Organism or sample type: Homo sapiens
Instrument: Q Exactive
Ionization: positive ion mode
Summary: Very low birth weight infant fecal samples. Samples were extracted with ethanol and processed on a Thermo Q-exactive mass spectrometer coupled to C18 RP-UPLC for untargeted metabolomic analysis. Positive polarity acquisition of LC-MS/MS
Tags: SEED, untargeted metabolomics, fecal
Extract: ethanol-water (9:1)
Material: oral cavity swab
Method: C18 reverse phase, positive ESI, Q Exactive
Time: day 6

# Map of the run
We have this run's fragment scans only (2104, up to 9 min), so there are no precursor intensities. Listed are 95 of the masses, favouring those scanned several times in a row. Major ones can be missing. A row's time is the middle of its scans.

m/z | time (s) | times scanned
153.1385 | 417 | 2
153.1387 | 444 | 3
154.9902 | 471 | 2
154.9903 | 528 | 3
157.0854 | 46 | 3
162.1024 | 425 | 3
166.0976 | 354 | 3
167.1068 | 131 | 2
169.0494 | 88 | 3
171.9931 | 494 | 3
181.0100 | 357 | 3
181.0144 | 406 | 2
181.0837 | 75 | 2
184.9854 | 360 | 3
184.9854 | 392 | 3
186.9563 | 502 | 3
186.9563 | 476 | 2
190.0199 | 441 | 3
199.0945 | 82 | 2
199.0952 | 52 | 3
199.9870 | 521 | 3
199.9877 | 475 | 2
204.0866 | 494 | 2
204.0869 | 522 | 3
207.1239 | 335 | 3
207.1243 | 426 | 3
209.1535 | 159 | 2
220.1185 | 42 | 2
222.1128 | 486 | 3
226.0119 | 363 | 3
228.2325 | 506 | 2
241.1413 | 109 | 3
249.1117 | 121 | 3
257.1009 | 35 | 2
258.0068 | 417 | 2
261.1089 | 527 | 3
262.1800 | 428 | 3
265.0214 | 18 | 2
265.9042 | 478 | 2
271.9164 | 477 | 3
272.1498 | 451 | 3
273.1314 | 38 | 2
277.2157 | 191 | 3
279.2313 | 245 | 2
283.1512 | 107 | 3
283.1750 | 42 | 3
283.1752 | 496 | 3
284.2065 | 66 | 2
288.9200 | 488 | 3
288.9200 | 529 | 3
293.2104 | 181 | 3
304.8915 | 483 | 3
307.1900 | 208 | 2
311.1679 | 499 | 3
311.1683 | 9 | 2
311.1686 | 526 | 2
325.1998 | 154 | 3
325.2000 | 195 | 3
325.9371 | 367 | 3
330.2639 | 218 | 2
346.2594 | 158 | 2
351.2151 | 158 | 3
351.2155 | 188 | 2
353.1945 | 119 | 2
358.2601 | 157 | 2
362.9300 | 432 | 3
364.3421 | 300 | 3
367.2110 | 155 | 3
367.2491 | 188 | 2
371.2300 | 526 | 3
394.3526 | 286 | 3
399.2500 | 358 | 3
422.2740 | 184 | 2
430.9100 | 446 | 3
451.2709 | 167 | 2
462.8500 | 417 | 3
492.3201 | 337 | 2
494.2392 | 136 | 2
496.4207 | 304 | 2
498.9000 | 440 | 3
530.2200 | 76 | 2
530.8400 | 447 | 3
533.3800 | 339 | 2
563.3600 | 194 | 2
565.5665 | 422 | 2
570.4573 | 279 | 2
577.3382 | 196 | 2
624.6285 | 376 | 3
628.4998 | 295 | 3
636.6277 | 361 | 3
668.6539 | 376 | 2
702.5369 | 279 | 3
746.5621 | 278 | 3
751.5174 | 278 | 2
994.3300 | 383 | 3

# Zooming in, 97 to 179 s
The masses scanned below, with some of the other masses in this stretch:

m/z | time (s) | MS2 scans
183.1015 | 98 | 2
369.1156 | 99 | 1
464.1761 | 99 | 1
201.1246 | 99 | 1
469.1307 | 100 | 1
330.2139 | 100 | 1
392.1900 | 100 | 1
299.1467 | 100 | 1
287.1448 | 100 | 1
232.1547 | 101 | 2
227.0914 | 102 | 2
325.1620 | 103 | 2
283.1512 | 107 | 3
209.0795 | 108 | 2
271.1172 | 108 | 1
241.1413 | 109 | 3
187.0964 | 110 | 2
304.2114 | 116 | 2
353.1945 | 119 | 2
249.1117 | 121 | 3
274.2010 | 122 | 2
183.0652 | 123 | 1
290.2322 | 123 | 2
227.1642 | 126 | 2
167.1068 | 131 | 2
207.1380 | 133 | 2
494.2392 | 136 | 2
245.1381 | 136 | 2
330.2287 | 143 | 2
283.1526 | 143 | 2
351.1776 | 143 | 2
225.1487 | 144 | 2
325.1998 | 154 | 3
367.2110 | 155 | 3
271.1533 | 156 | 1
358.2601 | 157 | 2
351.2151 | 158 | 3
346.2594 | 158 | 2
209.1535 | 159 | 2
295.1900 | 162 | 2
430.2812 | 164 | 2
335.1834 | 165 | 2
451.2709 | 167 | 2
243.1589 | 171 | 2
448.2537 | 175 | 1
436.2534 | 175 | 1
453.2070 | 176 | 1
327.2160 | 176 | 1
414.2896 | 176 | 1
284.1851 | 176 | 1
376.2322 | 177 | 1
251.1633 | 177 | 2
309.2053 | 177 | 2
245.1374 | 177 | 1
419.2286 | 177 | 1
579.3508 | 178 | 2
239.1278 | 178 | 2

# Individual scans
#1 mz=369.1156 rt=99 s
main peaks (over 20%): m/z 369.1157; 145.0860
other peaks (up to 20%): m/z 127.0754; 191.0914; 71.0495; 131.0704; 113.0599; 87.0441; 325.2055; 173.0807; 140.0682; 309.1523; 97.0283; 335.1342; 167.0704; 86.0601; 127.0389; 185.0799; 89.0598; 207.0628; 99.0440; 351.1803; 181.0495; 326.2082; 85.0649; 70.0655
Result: C15H22NaO9+; most likely C15H22O9 as [M+Na]+. No structure assigned. This scan alone may not settle the call. Confidence 0.72.
Peak assignments: 71.0495 = C4H7O+ | 87.0441 = C4H7O2+ | 113.0599 = C6H9O2+ | 127.0754 = C7H11O2+ | 131.0704 = C6H11O3+ | 145.0860 = C7H13O3+ | 191.0914 = C8H15O5+ | 369.1157 = C15H22NaO9+ (precursor)

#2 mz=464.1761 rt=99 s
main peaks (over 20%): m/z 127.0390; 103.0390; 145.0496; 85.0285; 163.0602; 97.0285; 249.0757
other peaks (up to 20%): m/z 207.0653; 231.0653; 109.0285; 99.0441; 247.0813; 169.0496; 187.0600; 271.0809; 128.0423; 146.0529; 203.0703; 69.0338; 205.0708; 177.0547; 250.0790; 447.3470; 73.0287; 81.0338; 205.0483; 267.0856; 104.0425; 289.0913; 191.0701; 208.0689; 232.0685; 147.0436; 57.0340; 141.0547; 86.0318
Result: [M+NH4]+ of C19H26O12; a weak lead is COc1cc(OC2OC(COC(=O)CC(C)(O)CC(=O)O)C(O)C(O)C2O)ccc1O or something close to it. Confidence 0.51.
Candidates for C19H26O12 [M+NH4]+, with the chance of each: 28% COc1cc(OC2OC(COC(=O)CC(C)(O)CC(=O)O)C(O)C(O)C2O)ccc1O | 72% other
Peak assignments: 85.0285 = C4H5O2+ | 97.0285 = C5H5O2+ | 99.0441 = C5H7O2+ | 103.0390 = C4H7O3+ | 109.0285 = C6H5O2+ | 127.0390 = C6H7O3+ | 145.0496 = C6H9O4+ | 163.0602 = C6H11O5+ | 169.0496 = C8H9O4+ | 187.0600 = C8H11O5+ | 203.0703 = C12H11O3+ | 207.0653 = C11H11O4+ | 231.0653 = C13H11O4+ | 247.0813 = C10H15O7+ | 249.0757 = C13H13O5+ | 271.0809 = C12H15O7+

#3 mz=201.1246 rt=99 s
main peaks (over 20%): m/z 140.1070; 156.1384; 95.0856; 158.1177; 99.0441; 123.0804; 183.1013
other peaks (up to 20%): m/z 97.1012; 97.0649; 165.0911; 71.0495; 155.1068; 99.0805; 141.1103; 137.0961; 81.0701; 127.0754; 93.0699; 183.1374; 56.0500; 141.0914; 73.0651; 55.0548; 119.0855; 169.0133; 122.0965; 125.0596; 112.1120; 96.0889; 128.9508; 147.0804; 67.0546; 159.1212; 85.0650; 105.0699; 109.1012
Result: Best ion formula, uncertain: C9H17N2O3+. This scan alone may not settle the call. Confidence 0.86.
Peak assignments: 55.0548 = C4H7+ | 56.0500 = C3H6N+ | 71.0495 = C4H7O+ | 73.0651 = C4H9O+ | 81.0701 = C6H9+ | 93.0699 = C7H9+ | 95.0856 = C7H11+ | 97.0649 = C6H9O+ | 97.1012 = C7H13+ | 99.0441 = C5H7O2+ | 99.0805 = C6H11O+ | 112.1120 = C7H14N+ (C2H3NO3 lost) | 122.0965 = C8H12N+ (CH5NO3 lost) | 123.0804 = C8H11O+ (CH6N2O2 lost) | 125.0596 = C7H9O2+ (C2H8N2O lost) | 127.0754 = C7H11O2+ (C2H6N2O lost) | 140.1070 = C8H14NO+ (CH3NO2 lost) | 141.0914 = C8H13O2+ (CH4N2O lost) | 158.1177 = C8H16NO2+ (HNCO lost)

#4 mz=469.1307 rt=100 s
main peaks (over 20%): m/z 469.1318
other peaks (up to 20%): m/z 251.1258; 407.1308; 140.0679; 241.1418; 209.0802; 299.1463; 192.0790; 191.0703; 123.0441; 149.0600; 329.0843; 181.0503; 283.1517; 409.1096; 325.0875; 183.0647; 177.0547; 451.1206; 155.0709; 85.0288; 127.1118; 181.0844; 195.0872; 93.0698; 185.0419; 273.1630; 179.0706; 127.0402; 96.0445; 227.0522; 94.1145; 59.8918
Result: Appears at about the same time as scan 2, and together they fit one molecule, C19H26O12, as [M+NH4]+ there and [M+Na]+ here. [M+Na]+ of C19H26O12; a weak lead is COc1cc(OC2OC(COC(=O)CC(C)(O)CC(=O)O)C(O)C(O)C2O)ccc1O or something close to it. Confidence 0.51.
Peak assignments: 85.0288 = C4H5O2+ | 93.0698 = C7H9+ | 123.0441 = C7H7O2+ | 127.1118 = C8H15O+ | 149.0600 = C9H9O2+ | 155.0709 = C8H11O3+ | 177.0547 = C10H9O3+ | 179.0706 = C10H11O3+ | 181.0503 = C9H9O4+ | 181.0844 = C8H14NaO3+ | 183.0647 = C9H11O4+ | 185.0419 = C6H10NaO5+ | 191.0703 = C11H11O3+ | 192.0790 = C11H12O3+• | 195.0872 = C7H15O6+ | 209.0802 = C11H13O4+ | 227.0522 = C8H12NaO6+ | 241.1418 = C11H22NaO4+ | 251.1258 = C12H20NaO4+ | 329.0843 = C12H18NaO9+ | 407.1308 = C18H24NaO9+ (CH2O3 lost) | 409.1096 = C17H22NaO10+ (C2H4O2 lost) | 451.1206 = C19H24NaO11+ (H2O lost) | 469.1318 = C19H26NaO12+ (precursor)

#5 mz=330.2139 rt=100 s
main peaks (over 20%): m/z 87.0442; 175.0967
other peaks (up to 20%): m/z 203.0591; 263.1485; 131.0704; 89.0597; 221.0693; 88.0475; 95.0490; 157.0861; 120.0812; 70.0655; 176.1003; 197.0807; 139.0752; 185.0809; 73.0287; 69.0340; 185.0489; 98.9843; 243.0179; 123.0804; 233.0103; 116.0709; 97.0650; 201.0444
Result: Best ion formula, uncertain: C13H32NO8+. Another ion of the same compound would help confirm this. Confidence 0.63.
Peak assignments: 87.0442 = C4H7O2+ | 89.0597 = C4H9O2+ | 131.0704 = C6H11O3+ | 175.0967 = C8H15O4+ | 263.1485 = C12H23O6+

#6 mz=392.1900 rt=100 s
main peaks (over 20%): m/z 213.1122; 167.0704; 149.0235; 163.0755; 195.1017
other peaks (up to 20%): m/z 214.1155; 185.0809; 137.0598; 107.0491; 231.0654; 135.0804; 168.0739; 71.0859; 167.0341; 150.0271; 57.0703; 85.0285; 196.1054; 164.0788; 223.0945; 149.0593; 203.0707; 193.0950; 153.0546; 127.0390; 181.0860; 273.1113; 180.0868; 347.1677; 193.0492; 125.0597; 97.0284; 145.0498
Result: [M+NH4]+ of C17H26O9; a weak lead is Dihydrosyringin, COc1cc(CCCO)cc(OC)c1OC1OC(CO)C(O)C(O)C1O or something close to it. Confidence 0.62. Likely class: Organooxygen compounds.
Peak assignments: 57.0703 = C4H9+ | 71.0859 = C5H11+ | 85.0285 = C4H5O2+ | 107.0491 = C7H7O+ | 135.0804 = C9H11O+ | 137.0598 = C8H9O2+ | 149.0235 = C8H5O3+ | 163.0755 = C10H11O2+ | 167.0341 = C8H7O4+ | 167.0704 = C9H11O3+ | 185.0809 = C9H13O4+ | 195.1017 = C11H15O3+ | 213.1122 = C11H17O4+

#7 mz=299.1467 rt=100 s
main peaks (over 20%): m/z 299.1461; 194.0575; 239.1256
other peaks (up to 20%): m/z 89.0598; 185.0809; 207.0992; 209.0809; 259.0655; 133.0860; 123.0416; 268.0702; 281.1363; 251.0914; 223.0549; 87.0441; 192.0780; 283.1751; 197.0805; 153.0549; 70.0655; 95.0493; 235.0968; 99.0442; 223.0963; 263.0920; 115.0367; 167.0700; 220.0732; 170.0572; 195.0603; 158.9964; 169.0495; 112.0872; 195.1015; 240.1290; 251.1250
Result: Precursor loses H2O to 281.1363, C2H4O2 to 239.1256. Low-mass fragments fit 133.0860 C6H13O3+, 99.0442 C5H7O2+, 95.0493 C6H7O+, 89.0598 C4H9O2+, 87.0441 C4H7O2+, 70.0655 C4H8N+. Possible markers: 133.0860 (polyethylene glycol unit), 89.0598 (polyethylene glycol unit), 70.0655 (proline immonium). No confident formula. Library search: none.

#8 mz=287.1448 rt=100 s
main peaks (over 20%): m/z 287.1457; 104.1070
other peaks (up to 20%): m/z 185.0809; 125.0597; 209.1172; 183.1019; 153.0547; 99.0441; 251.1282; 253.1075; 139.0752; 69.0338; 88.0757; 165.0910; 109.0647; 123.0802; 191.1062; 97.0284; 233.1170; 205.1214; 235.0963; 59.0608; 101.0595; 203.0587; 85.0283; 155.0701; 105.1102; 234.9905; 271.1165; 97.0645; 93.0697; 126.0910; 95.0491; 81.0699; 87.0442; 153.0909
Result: Best ion formula, uncertain: C12H24NaO6+. Another ion of the same compound would help confirm this.

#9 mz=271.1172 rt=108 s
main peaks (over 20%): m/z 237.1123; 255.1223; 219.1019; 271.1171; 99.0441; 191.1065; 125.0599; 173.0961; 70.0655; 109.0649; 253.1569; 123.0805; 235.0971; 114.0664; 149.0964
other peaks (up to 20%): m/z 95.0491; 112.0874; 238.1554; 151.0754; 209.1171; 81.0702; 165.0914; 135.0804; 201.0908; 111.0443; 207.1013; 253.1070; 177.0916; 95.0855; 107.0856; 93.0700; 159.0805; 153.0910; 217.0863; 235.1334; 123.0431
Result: Formula only (level 4): ion C13H19O6+; adduct uncertain.
Peak assignments: 81.0702 = C6H9+ | 93.0700 = C7H9+ | 95.0491 = C6H7O+ | 95.0855 = C7H11+ | 99.0441 = C5H7O2+ | 107.0856 = C8H11+ | 109.0649 = C7H9O+ | 111.0443 = C6H7O2+ | 123.0431 = C7H7O2+ | 123.0805 = C8H11O+ | 125.0599 = C7H9O2+ | 135.0804 = C9H11O+ | 149.0964 = C10H13O+ | 151.0754 = C9H11O2+ | 153.0910 = C9H13O2+ | 159.0805 = C11H11O+ | 165.0914 = C10H13O2+ | 173.0961 = C12H13O+ | 177.0916 = C11H13O2+ (C2H6O4 lost) | 191.1065 = C12H15O2+ (CH4O4 lost) | 207.1013 = C12H15O3+ (CH2O2 + H2O lost) | 209.1171 = C12H17O3+ (CH2O3 lost) | 217.0863 = C13H13O3+ (3 H2O lost) | 235.0971 = C13H15O4+ (2 H2O lost) | 253.1070 = C13H17O5+ (H2O lost) | 271.1171 = C13H19O6+ (precursor)

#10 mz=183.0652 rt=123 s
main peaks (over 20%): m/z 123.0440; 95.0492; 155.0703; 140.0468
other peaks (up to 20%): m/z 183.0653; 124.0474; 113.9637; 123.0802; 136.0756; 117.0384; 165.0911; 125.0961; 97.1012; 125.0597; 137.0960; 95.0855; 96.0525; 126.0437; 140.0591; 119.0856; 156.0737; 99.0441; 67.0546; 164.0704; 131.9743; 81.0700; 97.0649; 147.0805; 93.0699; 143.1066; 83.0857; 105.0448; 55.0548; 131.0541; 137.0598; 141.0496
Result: C9H11O4+; most likely C9H10O4 as [M+H]+. No structure assigned. Confidence 0.95.
Candidates for C9H10O4 [M+H]+, with the chance of each: 28% Syringaldehyde, COc1cc(C=O)cc(OC)c1O | 3% 5-hydroxy-2,4-dimethoxybenzaldehyde, COc1cc(OC)c(C=O)cc1O | 3% 4-hydroxy-2,5-dimethoxybenzaldehyde, COc1cc(C=O)c(OC)cc1O | 66% other
Peak assignments: 95.0492 = C6H7O+ (C3H4O3 lost) | 95.0855 = C7H11+ (C2O4 lost) | 123.0440 = C7H7O2+ (C2H4O2 lost) | 125.0597 = C7H9O2+ (C2H2O2 lost) | 140.0468 = C7H8O3+• | 155.0703 = C8H11O3+ (CO lost) | 183.0653 = C9H11O4+ (precursor)

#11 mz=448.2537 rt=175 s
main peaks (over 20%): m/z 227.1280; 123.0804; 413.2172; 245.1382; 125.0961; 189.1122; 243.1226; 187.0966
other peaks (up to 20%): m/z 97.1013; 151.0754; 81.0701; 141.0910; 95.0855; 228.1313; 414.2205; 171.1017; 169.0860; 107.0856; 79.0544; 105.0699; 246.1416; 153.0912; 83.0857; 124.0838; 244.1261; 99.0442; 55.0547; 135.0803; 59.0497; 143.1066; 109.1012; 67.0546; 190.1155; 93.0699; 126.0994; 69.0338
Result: Best ion formula, uncertain: C21H38NO9+.
Peak assignments: 55.0547 = C4H7+ | 59.0497 = C3H7O+ | 79.0544 = C6H7+ | 81.0701 = C6H9+ | 83.0857 = C6H11+ | 95.0855 = C7H11+ | 97.1013 = C7H13+ | 99.0442 = C5H7O2+ | 105.0699 = C8H9+ | 107.0856 = C8H11+ | 123.0804 = C8H11O+ | 125.0961 = C8H13O+ | 135.0803 = C9H11O+ | 141.0910 = C8H13O2+ | 151.0754 = C9H11O2+ | 153.0912 = C9H13O2+ | 169.0860 = C9H13O3+ | 171.1017 = C9H15O3+ | 187.0966 = C9H15O4+ | 189.1122 = C9H17O4+ | 227.1280 = C12H19O4+ | 243.1226 = C12H19O5+ | 245.1382 = C12H21O5+ | 413.2172 = C21H33O8+ (H2O + NH3 lost)

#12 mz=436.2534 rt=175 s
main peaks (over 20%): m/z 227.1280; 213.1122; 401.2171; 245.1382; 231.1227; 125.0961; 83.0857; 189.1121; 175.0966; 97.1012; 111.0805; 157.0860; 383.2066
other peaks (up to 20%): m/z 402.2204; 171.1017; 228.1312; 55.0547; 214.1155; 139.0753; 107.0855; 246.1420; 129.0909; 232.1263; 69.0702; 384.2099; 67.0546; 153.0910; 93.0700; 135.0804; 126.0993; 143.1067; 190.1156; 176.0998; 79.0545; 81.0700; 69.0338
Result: Best ion formula, uncertain: C20H38NO9+.
Peak assignments: 55.0547 = C4H7+ | 67.0546 = C5H7+ | 69.0702 = C5H9+ | 83.0857 = C6H11+ | 93.0700 = C7H9+ | 97.1012 = C7H13+ | 107.0855 = C8H11+ | 111.0805 = C7H11O+ | 125.0961 = C8H13O+ | 129.0909 = C7H13O2+ | 135.0804 = C9H11O+ | 139.0753 = C8H11O2+ | 153.0910 = C9H13O2+ | 157.0860 = C8H13O3+ | 171.1017 = C9H15O3+ | 175.0966 = C8H15O4+ | 189.1121 = C9H17O4+ | 213.1122 = C11H17O4+ | 227.1280 = C12H19O4+ | 231.1227 = C11H19O5+ | 245.1382 = C12H21O5+ | 383.2066 = C20H31O7+ (2 H2O + NH3 lost) | 401.2171 = C20H33O8+ (H2O + NH3 lost)

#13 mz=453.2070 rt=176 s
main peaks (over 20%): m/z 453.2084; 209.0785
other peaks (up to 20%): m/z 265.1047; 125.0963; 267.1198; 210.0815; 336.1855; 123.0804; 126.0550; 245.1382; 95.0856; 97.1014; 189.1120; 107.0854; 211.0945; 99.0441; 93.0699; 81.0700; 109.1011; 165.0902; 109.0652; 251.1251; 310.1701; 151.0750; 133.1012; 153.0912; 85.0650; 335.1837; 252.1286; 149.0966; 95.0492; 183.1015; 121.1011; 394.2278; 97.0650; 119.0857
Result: C21H34NaO9+; most likely C21H34O9 as [M+Na]+. No structure assigned. Confidence 0.87.
Peak assignments: 81.0700 = C6H9+ | 85.0650 = C5H9O+ | 93.0699 = C7H9+ | 95.0856 = C7H11+ | 97.1014 = C7H13+ | 99.0441 = C5H7O2+ | 107.0854 = C8H11+ | 109.0652 = C7H9O+ | 109.1011 = C8H13+ | 123.0804 = C8H11O+ | 125.0963 = C8H13O+ | 133.1012 = C10H13+ | 151.0750 = C9H11O2+ | 153.0912 = C9H13O2+ | 165.0902 = C10H13O2+ | 189.1120 = C9H17O4+ | 209.0785 = C9H14NaO4+ | 211.0945 = C9H16NaO4+ | 245.1382 = C12H21O5+ | 251.1251 = C12H20NaO4+ | 265.1047 = C12H18NaO5+ | 267.1198 = C12H20NaO5+ | 453.2084 = C21H34NaO9+ (precursor)

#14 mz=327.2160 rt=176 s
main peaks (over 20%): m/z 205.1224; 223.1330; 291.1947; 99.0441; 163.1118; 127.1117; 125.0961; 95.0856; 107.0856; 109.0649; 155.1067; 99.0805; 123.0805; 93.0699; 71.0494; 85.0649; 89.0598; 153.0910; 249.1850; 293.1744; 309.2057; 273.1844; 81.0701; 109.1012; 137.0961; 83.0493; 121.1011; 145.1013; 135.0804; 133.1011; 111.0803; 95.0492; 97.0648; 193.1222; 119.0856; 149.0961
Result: Composition C18H31O5+; not identified further. Confidence 0.96.
Peak assignments: 71.0494 = C4H7O+ | 81.0701 = C6H9+ | 83.0493 = C5H7O+ | 85.0649 = C5H9O+ | 93.0699 = C7H9+ | 95.0492 = C6H7O+ | 95.0856 = C7H11+ | 97.0648 = C6H9O+ | 99.0441 = C5H7O2+ | 99.0805 = C6H11O+ | 107.0856 = C8H11+ | 109.0649 = C7H9O+ | 109.1012 = C8H13+ | 111.0803 = C7H11O+ | 119.0856 = C9H11+ | 121.1011 = C9H13+ | 123.0805 = C8H11O+ | 125.0961 = C8H13O+ | 127.1117 = C8H15O+ | 133.1011 = C10H13+ | 135.0804 = C9H11O+ | 137.0961 = C9H13O+ | 145.1013 = C11H13+ | 149.0961 = C10H13O+ | 153.0910 = C9H13O2+ | 155.1067 = C9H15O2+ | 163.1118 = C11H15O+ | 193.1222 = C12H17O2+ | 223.1330 = C13H19O3+ | 249.1850 = C16H25O2+ (C2H6O3 lost) | 273.1844 = C18H25O2+ (3 H2O lost) | 291.1947 = C18H27O3+ (2 H2O lost) | 293.1744 = C17H25O4+ | 309.2057 = C18H29O4+ (H2O lost)

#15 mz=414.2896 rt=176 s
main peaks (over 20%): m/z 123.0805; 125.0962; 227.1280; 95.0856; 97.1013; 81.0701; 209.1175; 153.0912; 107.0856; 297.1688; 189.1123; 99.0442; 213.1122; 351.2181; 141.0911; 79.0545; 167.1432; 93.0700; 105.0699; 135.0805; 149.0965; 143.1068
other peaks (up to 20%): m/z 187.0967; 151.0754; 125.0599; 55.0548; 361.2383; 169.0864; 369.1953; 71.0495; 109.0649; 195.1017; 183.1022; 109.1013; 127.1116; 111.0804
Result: Low-mass fragments fit 167.1432 C11H19O+, 149.0965 C10H13O+, 143.1068 C8H15O2+, 141.0911 C8H13O2+, 125.0599 C7H9O2+, 109.1013 C8H13+, 109.0649 C7H9O+, 107.0856 C8H11+, 105.0699 C8H9+, 99.0442 C5H7O2+, 97.1013 C7H13+, 95.0856 C7H11+, 93.0700 C7H9+, 81.0701 C6H9+, 79.0545 C6H7+, 71.0495 C4H7O+, 55.0548 C4H7+. No confident formula. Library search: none.

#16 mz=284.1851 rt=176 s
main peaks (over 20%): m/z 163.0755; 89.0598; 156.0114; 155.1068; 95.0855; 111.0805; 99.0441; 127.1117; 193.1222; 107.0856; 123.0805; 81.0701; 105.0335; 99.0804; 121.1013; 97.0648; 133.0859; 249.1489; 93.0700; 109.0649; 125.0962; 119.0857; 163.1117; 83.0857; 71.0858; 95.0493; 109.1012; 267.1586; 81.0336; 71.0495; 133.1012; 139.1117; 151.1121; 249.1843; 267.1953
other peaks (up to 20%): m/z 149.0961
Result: Best ion formula, uncertain: C15H26NO4+. Confidence 0.76.
Candidates for C15H22O4 [M+NH4]+, with the chance of each: 10% CC1=COC2OC3(C)CCC4C(C)CCC1C24OO3 | 5% CC1C(=O)OC2C1CCC1(C)OC1CCC1(C)OC21 | 85% other
Peak assignments: 71.0495 = C4H7O+ | 71.0858 = C5H11+ | 81.0336 = C5H5O+ | 81.0701 = C6H9+ | 83.0857 = C6H11+ | 93.0700 = C7H9+ | 95.0493 = C6H7O+ | 95.0855 = C7H11+ | 97.0648 = C6H9O+ | 99.0441 = C5H7O2+ | 99.0804 = C6H11O+ | 105.0335 = C7H5O+ | 107.0856 = C8H11+ | 109.0649 = C7H9O+ | 109.1012 = C8H13+ | 111.0805 = C7H11O+ | 119.0857 = C9H11+ | 121.1013 = C9H13+ | 123.0805 = C8H11O+ | 125.0962 = C8H13O+ | 127.1117 = C8H15O+ | 133.1012 = C10H13+ | 139.1117 = C9H15O+ | 149.0961 = C10H13O+ | 151.1121 = C10H15O+ | 155.1068 = C9H15O2+ | 163.1117 = C11H15O+ | 193.1222 = C12H17O2+ (C3H9NO2 lost) | 249.1489 = C15H21O3+ (H2O + NH3 lost) | 267.1586 = C15H23O4+ (NH3 lost)

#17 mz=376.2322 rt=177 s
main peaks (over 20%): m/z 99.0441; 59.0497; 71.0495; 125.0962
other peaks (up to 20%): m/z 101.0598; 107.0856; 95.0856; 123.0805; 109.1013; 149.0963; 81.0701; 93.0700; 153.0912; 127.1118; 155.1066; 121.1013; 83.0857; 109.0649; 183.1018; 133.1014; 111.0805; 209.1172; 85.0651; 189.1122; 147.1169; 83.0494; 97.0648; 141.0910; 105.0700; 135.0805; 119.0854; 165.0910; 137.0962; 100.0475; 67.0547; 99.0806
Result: C18H34NO7+; most likely C18H30O7 as [M+NH4]+. No structure assigned. This scan alone may not settle the call. Confidence 0.81.
Peak assignments: 59.0497 = C3H7O+ | 67.0547 = C5H7+ | 71.0495 = C4H7O+ | 81.0701 = C6H9+ | 83.0494 = C5H7O+ | 83.0857 = C6H11+ | 85.0651 = C5H9O+ | 93.0700 = C7H9+ | 95.0856 = C7H11+ | 97.0648 = C6H9O+ | 99.0441 = C5H7O2+ | 99.0806 = C6H11O+ | 101.0598 = C5H9O2+ | 105.0700 = C8H9+ | 107.0856 = C8H11+ | 109.0649 = C7H9O+ | 109.1013 = C8H13+ | 111.0805 = C7H11O+ | 119.0854 = C9H11+ | 121.1013 = C9H13+ | 123.0805 = C8H11O+ | 125.0962 = C8H13O+ | 127.1118 = C8H15O+ | 133.1014 = C10H13+ | 135.0805 = C9H11O+ | 137.0962 = C9H13O+ | 141.0910 = C8H13O2+ | 147.1169 = C11H15+ | 149.0963 = C10H13O+ | 153.0912 = C9H13O2+ | 155.1066 = C9H15O2+ | 165.0910 = C10H13O2+ | 183.1018 = C10H15O3+ | 189.1122 = C9H17O4+

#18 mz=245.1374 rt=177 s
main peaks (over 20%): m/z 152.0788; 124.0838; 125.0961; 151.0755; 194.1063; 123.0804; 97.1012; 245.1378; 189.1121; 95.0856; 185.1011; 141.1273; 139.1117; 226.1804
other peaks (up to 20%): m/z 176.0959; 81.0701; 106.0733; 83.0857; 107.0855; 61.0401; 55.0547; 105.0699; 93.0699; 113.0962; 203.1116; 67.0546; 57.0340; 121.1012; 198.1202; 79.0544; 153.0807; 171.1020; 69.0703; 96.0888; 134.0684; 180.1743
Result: Best ion formula, uncertain: C12H21O5+. Another ion of the same compound would help confirm this. Confidence 0.88.
Peak assignments: 55.0547 = C4H7+ | 57.0340 = C3H5O+ | 67.0546 = C5H7+ | 69.0703 = C5H9+ | 79.0544 = C6H7+ | 81.0701 = C6H9+ | 83.0857 = C6H11+ | 93.0699 = C7H9+ | 95.0856 = C7H11+ | 97.1012 = C7H13+ | 105.0699 = C8H9+ | 107.0855 = C8H11+ | 113.0962 = C7H13O+ | 121.1012 = C9H13+ | 123.0804 = C8H11O+ | 125.0961 = C8H13O+ | 139.1117 = C9H15O+ | 141.1273 = C9H17O+ | 151.0755 = C9H11O2+ | 171.1020 = C9H15O3+ (C3H6O2 lost) | 189.1121 = C9H17O4+ (C3H4O lost) | 245.1378 = C12H21O5+ (precursor)

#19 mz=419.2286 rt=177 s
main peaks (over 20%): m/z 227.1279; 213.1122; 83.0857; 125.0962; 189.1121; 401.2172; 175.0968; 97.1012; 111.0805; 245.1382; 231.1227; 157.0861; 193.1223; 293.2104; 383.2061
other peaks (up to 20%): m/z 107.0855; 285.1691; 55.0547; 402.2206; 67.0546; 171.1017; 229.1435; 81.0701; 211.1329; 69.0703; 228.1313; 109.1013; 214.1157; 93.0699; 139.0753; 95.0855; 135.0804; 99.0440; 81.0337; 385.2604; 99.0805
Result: Best ion formula, uncertain: C20H35O9+.
Peak assignments: 55.0547 = C4H7+ | 67.0546 = C5H7+ | 69.0703 = C5H9+ | 81.0337 = C5H5O+ | 81.0701 = C6H9+ | 83.0857 = C6H11+ | 93.0699 = C7H9+ | 95.0855 = C7H11+ | 97.1012 = C7H13+ | 99.0440 = C5H7O2+ | 99.0805 = C6H11O+ | 107.0855 = C8H11+ | 109.1013 = C8H13+ | 111.0805 = C7H11O+ | 125.0962 = C8H13O+ | 135.0804 = C9H11O+ | 139.0753 = C8H11O2+ | 157.0861 = C8H13O3+ | 171.1017 = C9H15O3+ | 175.0968 = C8H15O4+ | 189.1121 = C9H17O4+ | 193.1223 = C12H17O2+ | 211.1329 = C12H19O3+ | 213.1122 = C11H17O4+ | 227.1279 = C12H19O4+ | 229.1435 = C12H21O4+ | 231.1227 = C11H19O5+ | 245.1382 = C12H21O5+ | 285.1691 = C15H25O5+ | 293.2104 = C18H29O3+ | 383.2061 = C20H31O7+ (2 H2O lost) | 401.2172 = C20H33O8+ (H2O lost)

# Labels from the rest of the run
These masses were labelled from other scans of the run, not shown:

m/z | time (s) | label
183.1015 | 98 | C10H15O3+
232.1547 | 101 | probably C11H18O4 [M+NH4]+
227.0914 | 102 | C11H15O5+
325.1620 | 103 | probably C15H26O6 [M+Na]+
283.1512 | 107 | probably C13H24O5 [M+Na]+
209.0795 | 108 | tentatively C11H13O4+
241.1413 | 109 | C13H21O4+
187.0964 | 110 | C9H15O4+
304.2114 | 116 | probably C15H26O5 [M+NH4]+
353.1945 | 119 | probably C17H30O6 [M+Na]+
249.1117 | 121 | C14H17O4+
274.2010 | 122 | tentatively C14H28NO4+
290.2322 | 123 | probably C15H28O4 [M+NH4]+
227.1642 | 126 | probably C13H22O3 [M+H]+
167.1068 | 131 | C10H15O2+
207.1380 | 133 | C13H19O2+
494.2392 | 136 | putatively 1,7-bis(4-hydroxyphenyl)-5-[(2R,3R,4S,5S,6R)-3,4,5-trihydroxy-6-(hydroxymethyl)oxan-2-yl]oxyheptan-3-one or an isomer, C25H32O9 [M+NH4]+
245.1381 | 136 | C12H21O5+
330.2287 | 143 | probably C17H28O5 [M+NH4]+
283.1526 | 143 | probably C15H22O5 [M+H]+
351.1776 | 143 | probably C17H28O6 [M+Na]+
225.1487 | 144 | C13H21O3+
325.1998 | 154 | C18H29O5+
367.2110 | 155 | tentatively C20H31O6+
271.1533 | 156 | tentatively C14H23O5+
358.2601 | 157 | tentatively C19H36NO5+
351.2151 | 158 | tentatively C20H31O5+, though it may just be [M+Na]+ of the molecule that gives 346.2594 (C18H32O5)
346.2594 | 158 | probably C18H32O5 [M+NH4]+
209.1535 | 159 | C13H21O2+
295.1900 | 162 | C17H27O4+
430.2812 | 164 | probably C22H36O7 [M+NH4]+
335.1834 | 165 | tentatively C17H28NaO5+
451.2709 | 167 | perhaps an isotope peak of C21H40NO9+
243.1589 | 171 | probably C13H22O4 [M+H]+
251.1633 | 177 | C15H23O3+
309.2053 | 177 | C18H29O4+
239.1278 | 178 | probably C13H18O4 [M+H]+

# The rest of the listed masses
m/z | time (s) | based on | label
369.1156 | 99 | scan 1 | probably C15H22O9 [M+Na]+
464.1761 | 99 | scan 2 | tentatively COc1cc(OC2OC(COC(=O)CC(C)(O)CC(=O)O)C(O)C(O)C2O)ccc1O or an isomer, C19H26O12 [M+NH4]+
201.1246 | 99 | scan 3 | tentatively C9H17N2O3+
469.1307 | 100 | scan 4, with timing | probably [M+Na]+ of the molecule that gives 464.1761 (C19H26O12)
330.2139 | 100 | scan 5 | tentatively C13H32NO8+
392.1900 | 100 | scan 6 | tentatively Dihydrosyringin or an isomer, C17H26O9 [M+NH4]+
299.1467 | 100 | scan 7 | unlabelled
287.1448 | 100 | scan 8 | tentatively C12H24NaO6+
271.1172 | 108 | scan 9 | C13H19O6+
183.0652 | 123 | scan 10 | probably C9H10O4 [M+H]+
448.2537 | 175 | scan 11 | tentatively C21H38NO9+
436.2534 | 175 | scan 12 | tentatively C20H38NO9+
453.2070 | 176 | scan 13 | probably C21H34O9 [M+Na]+
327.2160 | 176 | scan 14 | C18H31O5+
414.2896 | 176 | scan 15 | unlabelled
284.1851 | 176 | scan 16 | tentatively C15H26NO4+
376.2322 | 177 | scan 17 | probably C18H30O7 [M+NH4]+
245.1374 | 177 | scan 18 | tentatively C12H21O5+
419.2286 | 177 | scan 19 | tentatively C20H35O9+
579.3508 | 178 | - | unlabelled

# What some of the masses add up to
- At 99 s, 2 masses probably come from one molecule, tentatively COc1cc(OC2OC(COC(=O)CC(C)(O)CC(=O)O)C(O)C(O)C2O)ccc1O or an isomer (C19H26O12): 464.1761 [M+NH4]+ and 469.1307 [M+Na]+.